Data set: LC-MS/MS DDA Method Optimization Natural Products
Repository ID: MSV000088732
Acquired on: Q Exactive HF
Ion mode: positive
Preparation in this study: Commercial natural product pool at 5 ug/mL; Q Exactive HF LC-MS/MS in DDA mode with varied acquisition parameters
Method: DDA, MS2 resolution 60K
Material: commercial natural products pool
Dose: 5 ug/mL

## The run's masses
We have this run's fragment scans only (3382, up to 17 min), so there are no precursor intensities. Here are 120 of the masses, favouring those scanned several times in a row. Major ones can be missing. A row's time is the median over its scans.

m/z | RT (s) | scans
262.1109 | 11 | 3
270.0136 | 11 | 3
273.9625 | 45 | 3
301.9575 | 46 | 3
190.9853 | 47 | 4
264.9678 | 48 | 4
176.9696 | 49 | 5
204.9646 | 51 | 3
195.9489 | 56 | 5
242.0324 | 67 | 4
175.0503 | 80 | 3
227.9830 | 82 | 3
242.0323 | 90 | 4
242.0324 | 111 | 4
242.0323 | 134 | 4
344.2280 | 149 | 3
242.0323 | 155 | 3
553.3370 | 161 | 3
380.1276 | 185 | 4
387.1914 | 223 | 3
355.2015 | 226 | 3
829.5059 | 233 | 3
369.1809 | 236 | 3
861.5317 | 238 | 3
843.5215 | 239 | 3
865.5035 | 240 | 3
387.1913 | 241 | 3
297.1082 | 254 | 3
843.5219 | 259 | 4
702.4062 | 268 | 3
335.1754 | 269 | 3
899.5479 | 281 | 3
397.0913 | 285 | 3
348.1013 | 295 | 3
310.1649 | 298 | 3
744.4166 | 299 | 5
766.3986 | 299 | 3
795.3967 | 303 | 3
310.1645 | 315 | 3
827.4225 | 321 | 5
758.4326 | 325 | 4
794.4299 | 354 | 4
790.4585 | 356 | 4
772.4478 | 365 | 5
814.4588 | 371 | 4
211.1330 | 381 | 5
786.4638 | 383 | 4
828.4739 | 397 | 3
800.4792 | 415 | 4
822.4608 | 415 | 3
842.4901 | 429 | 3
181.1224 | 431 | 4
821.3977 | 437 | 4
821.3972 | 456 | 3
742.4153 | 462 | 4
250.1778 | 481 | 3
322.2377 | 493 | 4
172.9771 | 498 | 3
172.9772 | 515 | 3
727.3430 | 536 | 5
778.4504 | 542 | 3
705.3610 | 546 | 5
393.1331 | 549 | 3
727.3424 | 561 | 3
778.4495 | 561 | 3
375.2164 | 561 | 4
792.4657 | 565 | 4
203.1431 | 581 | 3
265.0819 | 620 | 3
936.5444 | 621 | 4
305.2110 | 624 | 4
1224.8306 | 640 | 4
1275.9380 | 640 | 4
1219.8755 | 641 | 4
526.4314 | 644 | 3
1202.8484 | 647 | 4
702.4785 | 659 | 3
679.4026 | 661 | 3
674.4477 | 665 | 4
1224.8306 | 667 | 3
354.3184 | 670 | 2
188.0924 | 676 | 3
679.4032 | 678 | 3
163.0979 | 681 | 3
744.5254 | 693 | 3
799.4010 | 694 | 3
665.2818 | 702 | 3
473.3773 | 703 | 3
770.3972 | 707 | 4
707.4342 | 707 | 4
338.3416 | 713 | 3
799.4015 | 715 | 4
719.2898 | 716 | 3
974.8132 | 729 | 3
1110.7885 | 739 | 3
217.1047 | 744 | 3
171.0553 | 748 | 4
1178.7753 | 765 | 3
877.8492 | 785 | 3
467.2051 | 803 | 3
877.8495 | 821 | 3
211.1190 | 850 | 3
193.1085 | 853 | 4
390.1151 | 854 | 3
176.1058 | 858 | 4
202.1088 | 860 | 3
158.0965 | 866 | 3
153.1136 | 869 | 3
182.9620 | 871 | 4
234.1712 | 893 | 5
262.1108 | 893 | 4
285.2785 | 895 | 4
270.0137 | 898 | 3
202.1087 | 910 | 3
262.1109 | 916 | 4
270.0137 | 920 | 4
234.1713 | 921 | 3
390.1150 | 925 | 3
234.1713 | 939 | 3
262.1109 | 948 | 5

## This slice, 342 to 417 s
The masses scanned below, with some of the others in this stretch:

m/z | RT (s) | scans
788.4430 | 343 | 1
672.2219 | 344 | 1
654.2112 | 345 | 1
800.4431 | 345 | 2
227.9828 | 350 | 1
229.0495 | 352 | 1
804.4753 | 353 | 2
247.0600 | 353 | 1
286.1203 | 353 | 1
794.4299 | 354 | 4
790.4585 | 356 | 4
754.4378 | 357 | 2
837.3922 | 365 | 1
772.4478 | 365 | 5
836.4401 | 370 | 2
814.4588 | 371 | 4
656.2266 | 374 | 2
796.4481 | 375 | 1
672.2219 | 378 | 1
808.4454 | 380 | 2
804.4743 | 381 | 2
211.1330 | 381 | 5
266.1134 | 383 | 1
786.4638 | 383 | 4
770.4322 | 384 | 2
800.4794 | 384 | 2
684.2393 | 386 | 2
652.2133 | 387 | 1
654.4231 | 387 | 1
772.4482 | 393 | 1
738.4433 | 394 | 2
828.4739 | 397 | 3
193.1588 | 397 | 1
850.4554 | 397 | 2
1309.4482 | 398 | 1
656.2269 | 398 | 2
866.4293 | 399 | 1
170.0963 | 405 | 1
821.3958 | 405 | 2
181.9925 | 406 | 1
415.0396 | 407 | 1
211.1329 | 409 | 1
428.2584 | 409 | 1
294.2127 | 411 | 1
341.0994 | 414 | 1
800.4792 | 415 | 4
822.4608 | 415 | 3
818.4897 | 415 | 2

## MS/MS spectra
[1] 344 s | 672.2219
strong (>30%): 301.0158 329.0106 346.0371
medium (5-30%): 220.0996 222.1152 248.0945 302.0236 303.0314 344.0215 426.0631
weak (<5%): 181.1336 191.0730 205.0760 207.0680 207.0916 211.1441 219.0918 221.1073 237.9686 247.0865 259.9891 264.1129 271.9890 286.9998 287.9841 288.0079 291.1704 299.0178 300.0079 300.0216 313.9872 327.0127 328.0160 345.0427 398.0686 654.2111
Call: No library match. No confident formula.

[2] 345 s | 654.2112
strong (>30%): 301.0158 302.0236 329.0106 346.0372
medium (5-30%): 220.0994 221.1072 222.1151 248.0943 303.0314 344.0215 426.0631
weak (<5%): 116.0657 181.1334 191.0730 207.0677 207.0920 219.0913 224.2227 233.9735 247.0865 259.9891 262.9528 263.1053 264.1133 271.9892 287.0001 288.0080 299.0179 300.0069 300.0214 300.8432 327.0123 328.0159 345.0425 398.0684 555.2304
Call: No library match. Candidate ion formulas, none certain: C32H36N3O10S+ 0.08.

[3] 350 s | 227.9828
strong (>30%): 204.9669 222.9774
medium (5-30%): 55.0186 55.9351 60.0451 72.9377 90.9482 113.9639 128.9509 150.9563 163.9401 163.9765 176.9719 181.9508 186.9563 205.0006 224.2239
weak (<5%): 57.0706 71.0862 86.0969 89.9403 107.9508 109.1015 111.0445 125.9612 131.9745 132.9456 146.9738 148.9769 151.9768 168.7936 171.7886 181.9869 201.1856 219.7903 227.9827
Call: Reads as inorganic or metal-containing ion.

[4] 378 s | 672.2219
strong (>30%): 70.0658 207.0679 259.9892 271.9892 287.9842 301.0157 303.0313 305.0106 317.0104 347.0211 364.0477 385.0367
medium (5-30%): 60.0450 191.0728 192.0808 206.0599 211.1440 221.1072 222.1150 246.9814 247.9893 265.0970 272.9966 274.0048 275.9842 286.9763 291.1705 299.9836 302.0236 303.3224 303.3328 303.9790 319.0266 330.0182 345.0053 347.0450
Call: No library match. No confident formula.

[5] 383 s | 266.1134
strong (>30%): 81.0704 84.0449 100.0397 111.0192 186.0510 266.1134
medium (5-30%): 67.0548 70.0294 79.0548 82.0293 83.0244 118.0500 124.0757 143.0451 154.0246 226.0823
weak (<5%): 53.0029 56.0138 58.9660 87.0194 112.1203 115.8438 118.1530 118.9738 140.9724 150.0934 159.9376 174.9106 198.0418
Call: C12H16N3O4+; most likely C12H15N3O4 as [M+H]+. No structure assigned.
Fragment ions:
- 53.0029 C3HO+
- 56.0138 C2H2NO+
- 67.0548 C5H7+ (C7H9N3O4 lost)
- 70.0294 C3H4NO+ (C9H12N2O3 lost)
- 79.0548 C6H7+ (C6H9N3O4 lost)
- 81.0704 C6H9+ (C6H7N3O4 lost)
- 82.0293 C4H4NO+ (C8H12N2O3 lost)
- 83.0244 C3H3N2O+ (C9H13NO3 lost)
- 84.0449 C4H6NO+ (C8H10N2O3 lost)
- 87.0194 C2H3N2O2+ (C10H13NO2 lost)
- 100.0397 C4H6NO2+ (C8H10N2O2 lost)
- 111.0192 C4H3N2O2+ (C8H13NO2 lost)
- 118.0500 C4H8NO3+ (C8H8N2O lost)
- 124.0757 C7H10NO+ (C5H6N2O3 lost)
- 143.0451 C5H7N2O3+ (C7H9NO lost)
- 154.0246 C5H4N3O3+ (C7H12O lost)
- 186.0510 C6H8N3O4+ (C6H8 lost)
- 226.0823 C9H12N3O4+ (C3H4 lost)
- 266.1134 precursor

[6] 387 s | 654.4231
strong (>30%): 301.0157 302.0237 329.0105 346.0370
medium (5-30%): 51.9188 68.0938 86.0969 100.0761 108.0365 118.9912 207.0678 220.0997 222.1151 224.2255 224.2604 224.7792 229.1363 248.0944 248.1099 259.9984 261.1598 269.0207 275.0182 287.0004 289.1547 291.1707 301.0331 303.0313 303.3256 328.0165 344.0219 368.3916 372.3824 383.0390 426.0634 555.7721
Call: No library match. No confident formula. By mass alone: 100.0761 C5H10NO+, 86.0969 C5H12N+.

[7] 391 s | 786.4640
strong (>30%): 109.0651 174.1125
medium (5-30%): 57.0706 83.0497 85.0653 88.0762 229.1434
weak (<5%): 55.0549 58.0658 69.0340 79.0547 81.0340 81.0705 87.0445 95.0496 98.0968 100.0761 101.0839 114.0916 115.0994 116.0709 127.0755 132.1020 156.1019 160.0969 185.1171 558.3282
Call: Turimycin H-5, C40H67NO14, [M+H]+, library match (level 2). SMILES COC1C(O)CC(=O)OC(C)CC=CC=CC(O)C(C)CC(CC=O)C1OC1OC(C)C(OC2CC(C)(O)C(OC(=O)CC(C)C)C(C)O2)C(N(C)C)C1O Regioisomers cannot be ruled out by MS2.
Fragment ions:
- 57.0706 C4H9+ (piece *CC(C)C)
- 58.0658 C3H8N+
- 79.0547 C6H7+
- 81.0340 C5H5O+
- 81.0705 C6H9+
- 83.0497 C5H7O+
- 85.0653 C5H9O+ (piece *C(=O)CC(C)C)
- 87.0445 C4H7O2+
- 88.0762 C4H10NO+
- 98.0968 C6H12N+
- 100.0761 C5H10NO+
- 109.0651 C7H9O+
- 114.0916 C6H12NO+
- 116.0709 C5H10NO2+
- 127.0755 C7H11O2+
- 132.1020 C6H14NO2+
- 156.1019 C8H14NO2+
- 174.1125 C8H16NO3+
- 185.1171 C10H17O3+
- 229.1434 C12H21O4+ (piece *C1CC(C)(O)C(OC(=O)CC(C)C)C(C)O1)
- 558.3282 C28H48NO10+

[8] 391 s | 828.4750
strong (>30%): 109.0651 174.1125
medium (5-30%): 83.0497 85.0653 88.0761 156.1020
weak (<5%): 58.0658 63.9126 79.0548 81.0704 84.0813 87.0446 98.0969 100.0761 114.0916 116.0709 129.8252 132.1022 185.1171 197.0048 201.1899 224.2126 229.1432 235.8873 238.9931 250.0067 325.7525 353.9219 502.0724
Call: Level 2: josamycin | C42H69NO15 | [M+H]+ | COC1C(OC(C)=O)CC(=O)OC(C)CC=CC=CC(O)C(C)CC(CC=O)C1OC1OC(C)C(OC2CC(C)(O)C(OC(=O)CC(C)C)C(C)O2)C(N(C)C)C1O A positional isomer or stereoisomer could give the same spectrum.
Fragment ions:
- 79.0548 C6H7+
- 81.0704 C6H9+
- 83.0497 C5H7O+
- 84.0813 C5H10N+
- 85.0653 C5H9O+ (piece *C(=O)CC(C)C)
- 87.0446 C4H7O2+
- 88.0761 C4H10NO+
- 98.0969 C6H12N+
- 100.0761 C5H10NO+
- 109.0651 C7H9O+
- 114.0916 C6H12NO+
- 116.0709 C5H10NO2+
- 132.1022 C6H14NO2+
- 156.1020 C8H14NO2+
- 174.1125 C8H16NO3+
- 185.1171 C10H17O3+
- 229.1432 C12H21O4+ (piece *C1CC(C)(O)C(OC(=O)CC(C)C)C(C)O1)

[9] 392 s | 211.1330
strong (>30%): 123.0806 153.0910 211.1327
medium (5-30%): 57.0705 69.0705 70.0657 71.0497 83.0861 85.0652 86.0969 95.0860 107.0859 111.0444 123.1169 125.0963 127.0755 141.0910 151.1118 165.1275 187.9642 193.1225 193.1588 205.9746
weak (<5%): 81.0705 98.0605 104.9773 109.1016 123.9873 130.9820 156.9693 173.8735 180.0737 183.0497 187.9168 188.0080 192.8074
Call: Formula only (level 4): ion C12H19O3+; adduct uncertain.
Fragment ions:
- 57.0705 C4H9+ (C8H10O3 lost)
- 69.0705 C5H9+ (C7H10O3 lost)
- 71.0497 C4H7O+ (C8H12O2 lost)
- 81.0705 C6H9+ (C6H10O3 lost)
- 83.0861 C6H11+ (C6H8O3 lost)
- 85.0652 C5H9O+ (C7H10O2 lost)
- 95.0860 C7H11+ (C5H8O3 lost)
- 107.0859 C8H11+ (C4H8O3 lost)
- 109.1016 C8H13+ (C4H6O3 lost)
- 111.0444 C6H7O2+ (C6H12O lost)
- 123.0806 C8H11O+ (C4H8O2 lost)
- 123.1169 C9H15+ (C3H4O3 lost)
- 125.0963 C8H13O+ (C4H6O2 lost)
- 127.0755 C7H11O2+ (C5H8O lost)
- 141.0910 C8H13O2+ (C4H6O lost)
- 151.1118 C10H15O+ (C2H4O2 lost)
- 153.0910 C9H13O2+ (C3H6O lost)
- 165.1275 C11H17O+ (CH2O2 lost)
- 193.1225 C12H17O2+ (H2O lost)
- 211.1327 precursor

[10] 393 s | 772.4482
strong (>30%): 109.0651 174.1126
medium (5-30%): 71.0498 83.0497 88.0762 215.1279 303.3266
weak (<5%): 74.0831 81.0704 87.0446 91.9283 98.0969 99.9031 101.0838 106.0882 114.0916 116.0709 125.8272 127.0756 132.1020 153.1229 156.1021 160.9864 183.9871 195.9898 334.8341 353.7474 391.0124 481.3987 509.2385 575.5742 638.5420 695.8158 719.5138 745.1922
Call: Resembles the [M+H]+ spectrum of Turimycin H-5 (COC1C(O)CC(=O)OC(C)CC=CC=CC(O)C(C)CC(CC=O)C1OC1OC(C)C(OC2CC(C)(O)C(OC(=O)CC(C)C)C(C)O2)C(N(C)C)C1O, m/z 786.4634); the precursor differs by -CH2. Likely C39H65NO14, observed as [M+H]+. Suggests one CH2 fewer (demethylated form or lower homolog). Treat the relationship as a lead only.
Fragment ions:
- 71.0498 C4H7O+
- 81.0704 C6H9+
- 83.0497 C5H7O+
- 87.0446 C4H7O2+
- 88.0762 C4H10NO+
- 98.0969 C6H12N+
- 109.0651 C7H9O+
- 114.0916 C6H12NO+
- 116.0709 C5H10NO2+
- 127.0756 C7H11O2+
- 132.1020 C6H14NO2+
- 156.1021 C8H14NO2+
- 174.1126 C8H16NO3+
- 215.1279 C11H19O4+

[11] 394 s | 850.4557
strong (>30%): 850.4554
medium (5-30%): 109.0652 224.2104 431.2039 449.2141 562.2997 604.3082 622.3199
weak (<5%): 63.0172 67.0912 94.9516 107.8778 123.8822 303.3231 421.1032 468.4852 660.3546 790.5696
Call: Appears at about the same time as scan 8, and together they fit one molecule, C42H69NO15, as [M+H]+ there and [M+Na]+ here. So this ion is probably C42H69NNaO15+.
Fragment ions:
- 109.0652 C7H9O+
- 431.2039 C22H32NaO7+
- 562.2997 C28H45NNaO9+
- 604.3082 C30H47NNaO10+
- 622.3199 C30H49NNaO11+
- 850.4554 precursor

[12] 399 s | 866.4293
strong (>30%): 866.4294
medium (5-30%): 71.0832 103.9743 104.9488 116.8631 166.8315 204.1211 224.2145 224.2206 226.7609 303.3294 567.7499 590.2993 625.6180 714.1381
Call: Comes out with scan 8, and the two masses fit one molecule, C42H69NO15, as [M+H]+ there and [M+K]+ here. That would make the ion C42H69KNO15+.

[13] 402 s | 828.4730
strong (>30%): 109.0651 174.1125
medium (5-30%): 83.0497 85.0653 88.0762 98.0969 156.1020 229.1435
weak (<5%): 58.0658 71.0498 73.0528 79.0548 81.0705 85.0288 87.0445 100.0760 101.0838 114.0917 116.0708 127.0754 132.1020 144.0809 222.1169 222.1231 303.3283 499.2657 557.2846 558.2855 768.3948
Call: C42H69NO15, seen as [M+H]+. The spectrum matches josamycin, COC1C(OC(C)=O)CC(=O)OC(C)CC=CC=CC(O)C(C)CC(CC=O)C1OC1OC(C)C(OC2CC(C)(O)C(OC(=O)CC(C)C)C(C)O2)C(N(C)C)C1O (MSI level 2). Regioisomers cannot be ruled out by MS2.
Fragment ions:
- 79.0548 C6H7+
- 81.0705 C6H9+
- 83.0497 C5H7O+
- 85.0653 C5H9O+ (piece *C(=O)CC(C)C)
- 87.0445 C4H7O2+
- 88.0762 C4H10NO+
- 98.0969 C6H12N+
- 100.0760 C5H10NO+
- 109.0651 C7H9O+
- 114.0917 C6H12NO+
- 116.0708 C5H10NO2+
- 127.0754 C7H11O2+
- 132.1020 C6H14NO2+
- 156.1020 C8H14NO2+
- 174.1125 C8H16NO3+
- 229.1435 C12H21O4+ (piece *C1CC(C)(O)C(OC(=O)CC(C)C)C(C)O1)

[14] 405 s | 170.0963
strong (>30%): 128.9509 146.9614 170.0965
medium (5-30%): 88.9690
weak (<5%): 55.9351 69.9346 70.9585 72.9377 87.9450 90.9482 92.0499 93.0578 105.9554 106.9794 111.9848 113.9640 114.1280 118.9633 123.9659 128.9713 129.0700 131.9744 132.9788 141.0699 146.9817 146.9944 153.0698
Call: Ion formula probably C12H12N+.

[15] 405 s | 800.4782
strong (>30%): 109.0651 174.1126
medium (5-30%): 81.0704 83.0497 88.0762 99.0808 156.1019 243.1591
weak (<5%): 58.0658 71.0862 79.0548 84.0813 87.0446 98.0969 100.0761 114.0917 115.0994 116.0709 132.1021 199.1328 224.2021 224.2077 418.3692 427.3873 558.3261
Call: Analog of Turimycin H-5 (COC1C(O)CC(=O)OC(C)CC=CC=CC(O)C(C)CC(CC=O)C1OC1OC(C)C(OC2CC(C)(O)C(OC(=O)CC(C)C)C(C)O2)C(N(C)C)C1O); mass difference +14.0157, +CH2. Likely C41H69NO14, observed as [M+H]+. Most simply one more CH2 (methylated form or homolog), position undetermined.
Fragment ions:
- 58.0658 C3H8N+
- 71.0862 C5H11+
- 79.0548 C6H7+
- 81.0704 C6H9+
- 83.0497 C5H7O+
- 84.0813 C5H10N+
- 87.0446 C4H7O2+
- 88.0762 C4H10NO+
- 98.0969 C6H12N+
- 99.0808 C6H11O+
- 100.0761 C5H10NO+
- 109.0651 C7H9O+
- 114.0917 C6H12NO+
- 116.0709 C5H10NO2+
- 132.1021 C6H14NO2+
- 156.1019 C8H14NO2+
- 174.1126 C8H16NO3+
- 199.1328 C11H19O3+
- 243.1591 C13H23O4+

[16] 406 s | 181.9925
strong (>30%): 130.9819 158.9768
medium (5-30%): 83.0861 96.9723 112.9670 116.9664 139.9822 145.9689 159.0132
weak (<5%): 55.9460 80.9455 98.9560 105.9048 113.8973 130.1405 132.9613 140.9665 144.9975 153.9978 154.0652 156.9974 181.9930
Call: Reads as inorganic or metal-containing ion.

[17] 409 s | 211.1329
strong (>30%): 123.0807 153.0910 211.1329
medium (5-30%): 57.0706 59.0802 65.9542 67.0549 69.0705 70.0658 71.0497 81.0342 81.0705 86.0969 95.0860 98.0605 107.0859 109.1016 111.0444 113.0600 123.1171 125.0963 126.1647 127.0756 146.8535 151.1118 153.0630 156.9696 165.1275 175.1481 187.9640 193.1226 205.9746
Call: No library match. No confident formula. Precursor loses H2O to 193.1226, CH2O2 to 165.1275, C2H4O2 to 151.1118. By mass alone: 165.1275 C11H17O+, 151.1118 C10H15O+, 127.0756 C7H11O2+, 125.0963 C8H13O+, 123.1171 C9H15+, 123.0807 C8H11O+, 113.0600 C6H9O2+, 111.0444 C6H7O2+, 109.1016 C8H13+, 107.0859 C8H11+, 95.0860 C7H11+, 86.0969 C5H12N+.

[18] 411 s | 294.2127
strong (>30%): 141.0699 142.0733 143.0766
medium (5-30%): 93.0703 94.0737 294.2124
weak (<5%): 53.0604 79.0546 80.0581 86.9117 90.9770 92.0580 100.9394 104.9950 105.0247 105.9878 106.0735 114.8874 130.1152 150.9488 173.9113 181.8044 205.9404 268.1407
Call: Ion formula probably C21H26N+. The selected precursor is its M+2 isotope peak.

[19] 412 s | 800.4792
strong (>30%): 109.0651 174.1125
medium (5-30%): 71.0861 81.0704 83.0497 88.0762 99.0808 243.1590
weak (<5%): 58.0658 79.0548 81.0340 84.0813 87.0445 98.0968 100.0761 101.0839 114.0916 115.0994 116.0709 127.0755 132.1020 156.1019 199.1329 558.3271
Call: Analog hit: Turimycin H-5 | COC1C(O)CC(=O)OC(C)CC=CC=CC(O)C(C)CC(CC=O)C1OC1OC(C)C(OC2CC(C)(O)C(OC(=O)CC(C)C)C(C)O2)C(N(C)C)C1O | [M+H]+ | delta +14.0157 | +CH2. That gives C41H69NO14 ([M+H]+). Suggests one more CH2 (methylated form or homolog).
Fragment ions:
- 58.0658 C3H8N+
- 71.0861 C5H11+
- 79.0548 C6H7+
- 81.0340 C5H5O+
- 81.0704 C6H9+
- 83.0497 C5H7O+
- 84.0813 C5H10N+
- 87.0445 C4H7O2+
- 88.0762 C4H10NO+
- 98.0968 C6H12N+
- 99.0808 C6H11O+
- 100.0761 C5H10NO+
- 109.0651 C7H9O+
- 114.0916 C6H12NO+
- 116.0709 C5H10NO2+
- 127.0755 C7H11O2+
- 132.1020 C6H14NO2+
- 156.1019 C8H14NO2+
- 174.1125 C8H16NO3+
- 199.1329 C11H19O3+
- 243.1590 C13H23O4+
- 558.3271 C28H48NO10+

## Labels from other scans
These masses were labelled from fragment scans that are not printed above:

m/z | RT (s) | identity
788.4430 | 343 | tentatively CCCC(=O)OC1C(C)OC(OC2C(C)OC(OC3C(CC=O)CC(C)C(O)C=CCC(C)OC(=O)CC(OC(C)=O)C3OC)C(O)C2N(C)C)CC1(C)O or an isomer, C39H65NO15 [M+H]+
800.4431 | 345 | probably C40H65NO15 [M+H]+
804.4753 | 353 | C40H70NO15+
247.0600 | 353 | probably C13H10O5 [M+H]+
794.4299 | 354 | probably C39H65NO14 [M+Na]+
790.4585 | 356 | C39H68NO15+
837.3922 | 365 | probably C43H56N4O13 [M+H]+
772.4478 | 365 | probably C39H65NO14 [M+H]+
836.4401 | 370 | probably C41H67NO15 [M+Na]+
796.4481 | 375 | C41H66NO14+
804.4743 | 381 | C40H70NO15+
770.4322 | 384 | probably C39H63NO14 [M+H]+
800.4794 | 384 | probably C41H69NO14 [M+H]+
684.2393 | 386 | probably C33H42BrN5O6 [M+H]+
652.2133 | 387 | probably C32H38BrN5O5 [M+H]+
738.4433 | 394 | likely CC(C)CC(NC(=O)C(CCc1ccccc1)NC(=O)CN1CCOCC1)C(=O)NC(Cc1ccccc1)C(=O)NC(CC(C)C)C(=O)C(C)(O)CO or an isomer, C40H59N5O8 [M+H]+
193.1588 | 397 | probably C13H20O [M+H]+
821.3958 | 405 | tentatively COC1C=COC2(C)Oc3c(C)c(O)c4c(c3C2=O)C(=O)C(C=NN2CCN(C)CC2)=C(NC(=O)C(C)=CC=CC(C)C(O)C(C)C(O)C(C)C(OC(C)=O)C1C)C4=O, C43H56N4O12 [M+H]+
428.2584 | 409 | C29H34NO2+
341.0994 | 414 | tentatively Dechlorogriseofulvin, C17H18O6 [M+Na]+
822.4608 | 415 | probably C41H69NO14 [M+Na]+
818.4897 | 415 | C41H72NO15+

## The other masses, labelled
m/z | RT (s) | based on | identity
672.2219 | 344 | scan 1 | unassigned
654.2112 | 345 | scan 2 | unassigned
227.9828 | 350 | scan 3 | probably an inorganic or metal-containing ion
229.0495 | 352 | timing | probably [M+H-H2O]+ of the molecule that gives 247.0600 (C13H10O5)
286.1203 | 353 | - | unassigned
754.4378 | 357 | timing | probably [M+H-H2O]+ of the molecule that gives 794.4299 (C39H65NO14)
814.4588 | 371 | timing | probably [M+H]+ of the molecule that gives 836.4401 (C41H67NO15)
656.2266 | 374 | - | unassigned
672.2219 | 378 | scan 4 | unassigned
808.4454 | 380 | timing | probably [M+Na]+ of the molecule that gives 786.4638 (putatively Turimycin H-5)
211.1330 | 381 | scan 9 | C12H19O3+
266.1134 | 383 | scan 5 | probably C12H15N3O4 [M+H]+
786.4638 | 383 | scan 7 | putatively Turimycin H-5, C40H67NO14 [M+H]+
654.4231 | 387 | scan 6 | unassigned
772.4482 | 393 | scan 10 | probably C39H65NO14 [M+H]+
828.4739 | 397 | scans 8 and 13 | putatively josamycin, C42H69NO15 [M+H]+
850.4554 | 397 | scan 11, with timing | probably [M+Na]+ of the molecule that gives 828.4739 (putatively josamycin)
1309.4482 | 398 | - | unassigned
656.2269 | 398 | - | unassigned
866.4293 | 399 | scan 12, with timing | probably [M+K]+ of the molecule that gives 828.4739 (putatively josamycin)
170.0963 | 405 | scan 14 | tentatively C12H12N+
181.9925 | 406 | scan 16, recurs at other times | probably an inorganic or metal-containing ion (perhaps background, or a peak's tail)
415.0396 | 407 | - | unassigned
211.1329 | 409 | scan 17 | unassigned
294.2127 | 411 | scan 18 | perhaps an isotope peak of C21H26N+
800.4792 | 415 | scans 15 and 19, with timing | probably [M+H]+ of the molecule that gives 822.4608 (C41H69NO14)

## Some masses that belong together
- At 353 s, 2 masses probably come from one molecule, C13H10O5: 247.0600 [M+H]+ and 229.0495 [M+H-H2O]+.
- At 354 s, 2 masses probably come from one molecule, C39H65NO14: 794.4299 [M+Na]+ and 754.4378 [M+H-H2O]+.
- At 370 s, 2 masses probably come from one molecule, C41H67NO15: 836.4401 [M+Na]+ and 814.4588 [M+H]+.
- At 383 s, 2 masses probably come from one molecule, putatively Turimycin H-5 (C40H67NO14): 786.4638 [M+H]+ and 808.4454 [M+Na]+.
- At 397 s, 3 masses probably come from one molecule, putatively josamycin (C42H69NO15): 828.4739 [M+H]+, 850.4554 [M+Na]+ and 866.4293 [M+K]+.
- At 415 s, 2 masses probably come from one molecule, C41H69NO14: 822.4608 [M+Na]+ and 800.4792 [M+H]+.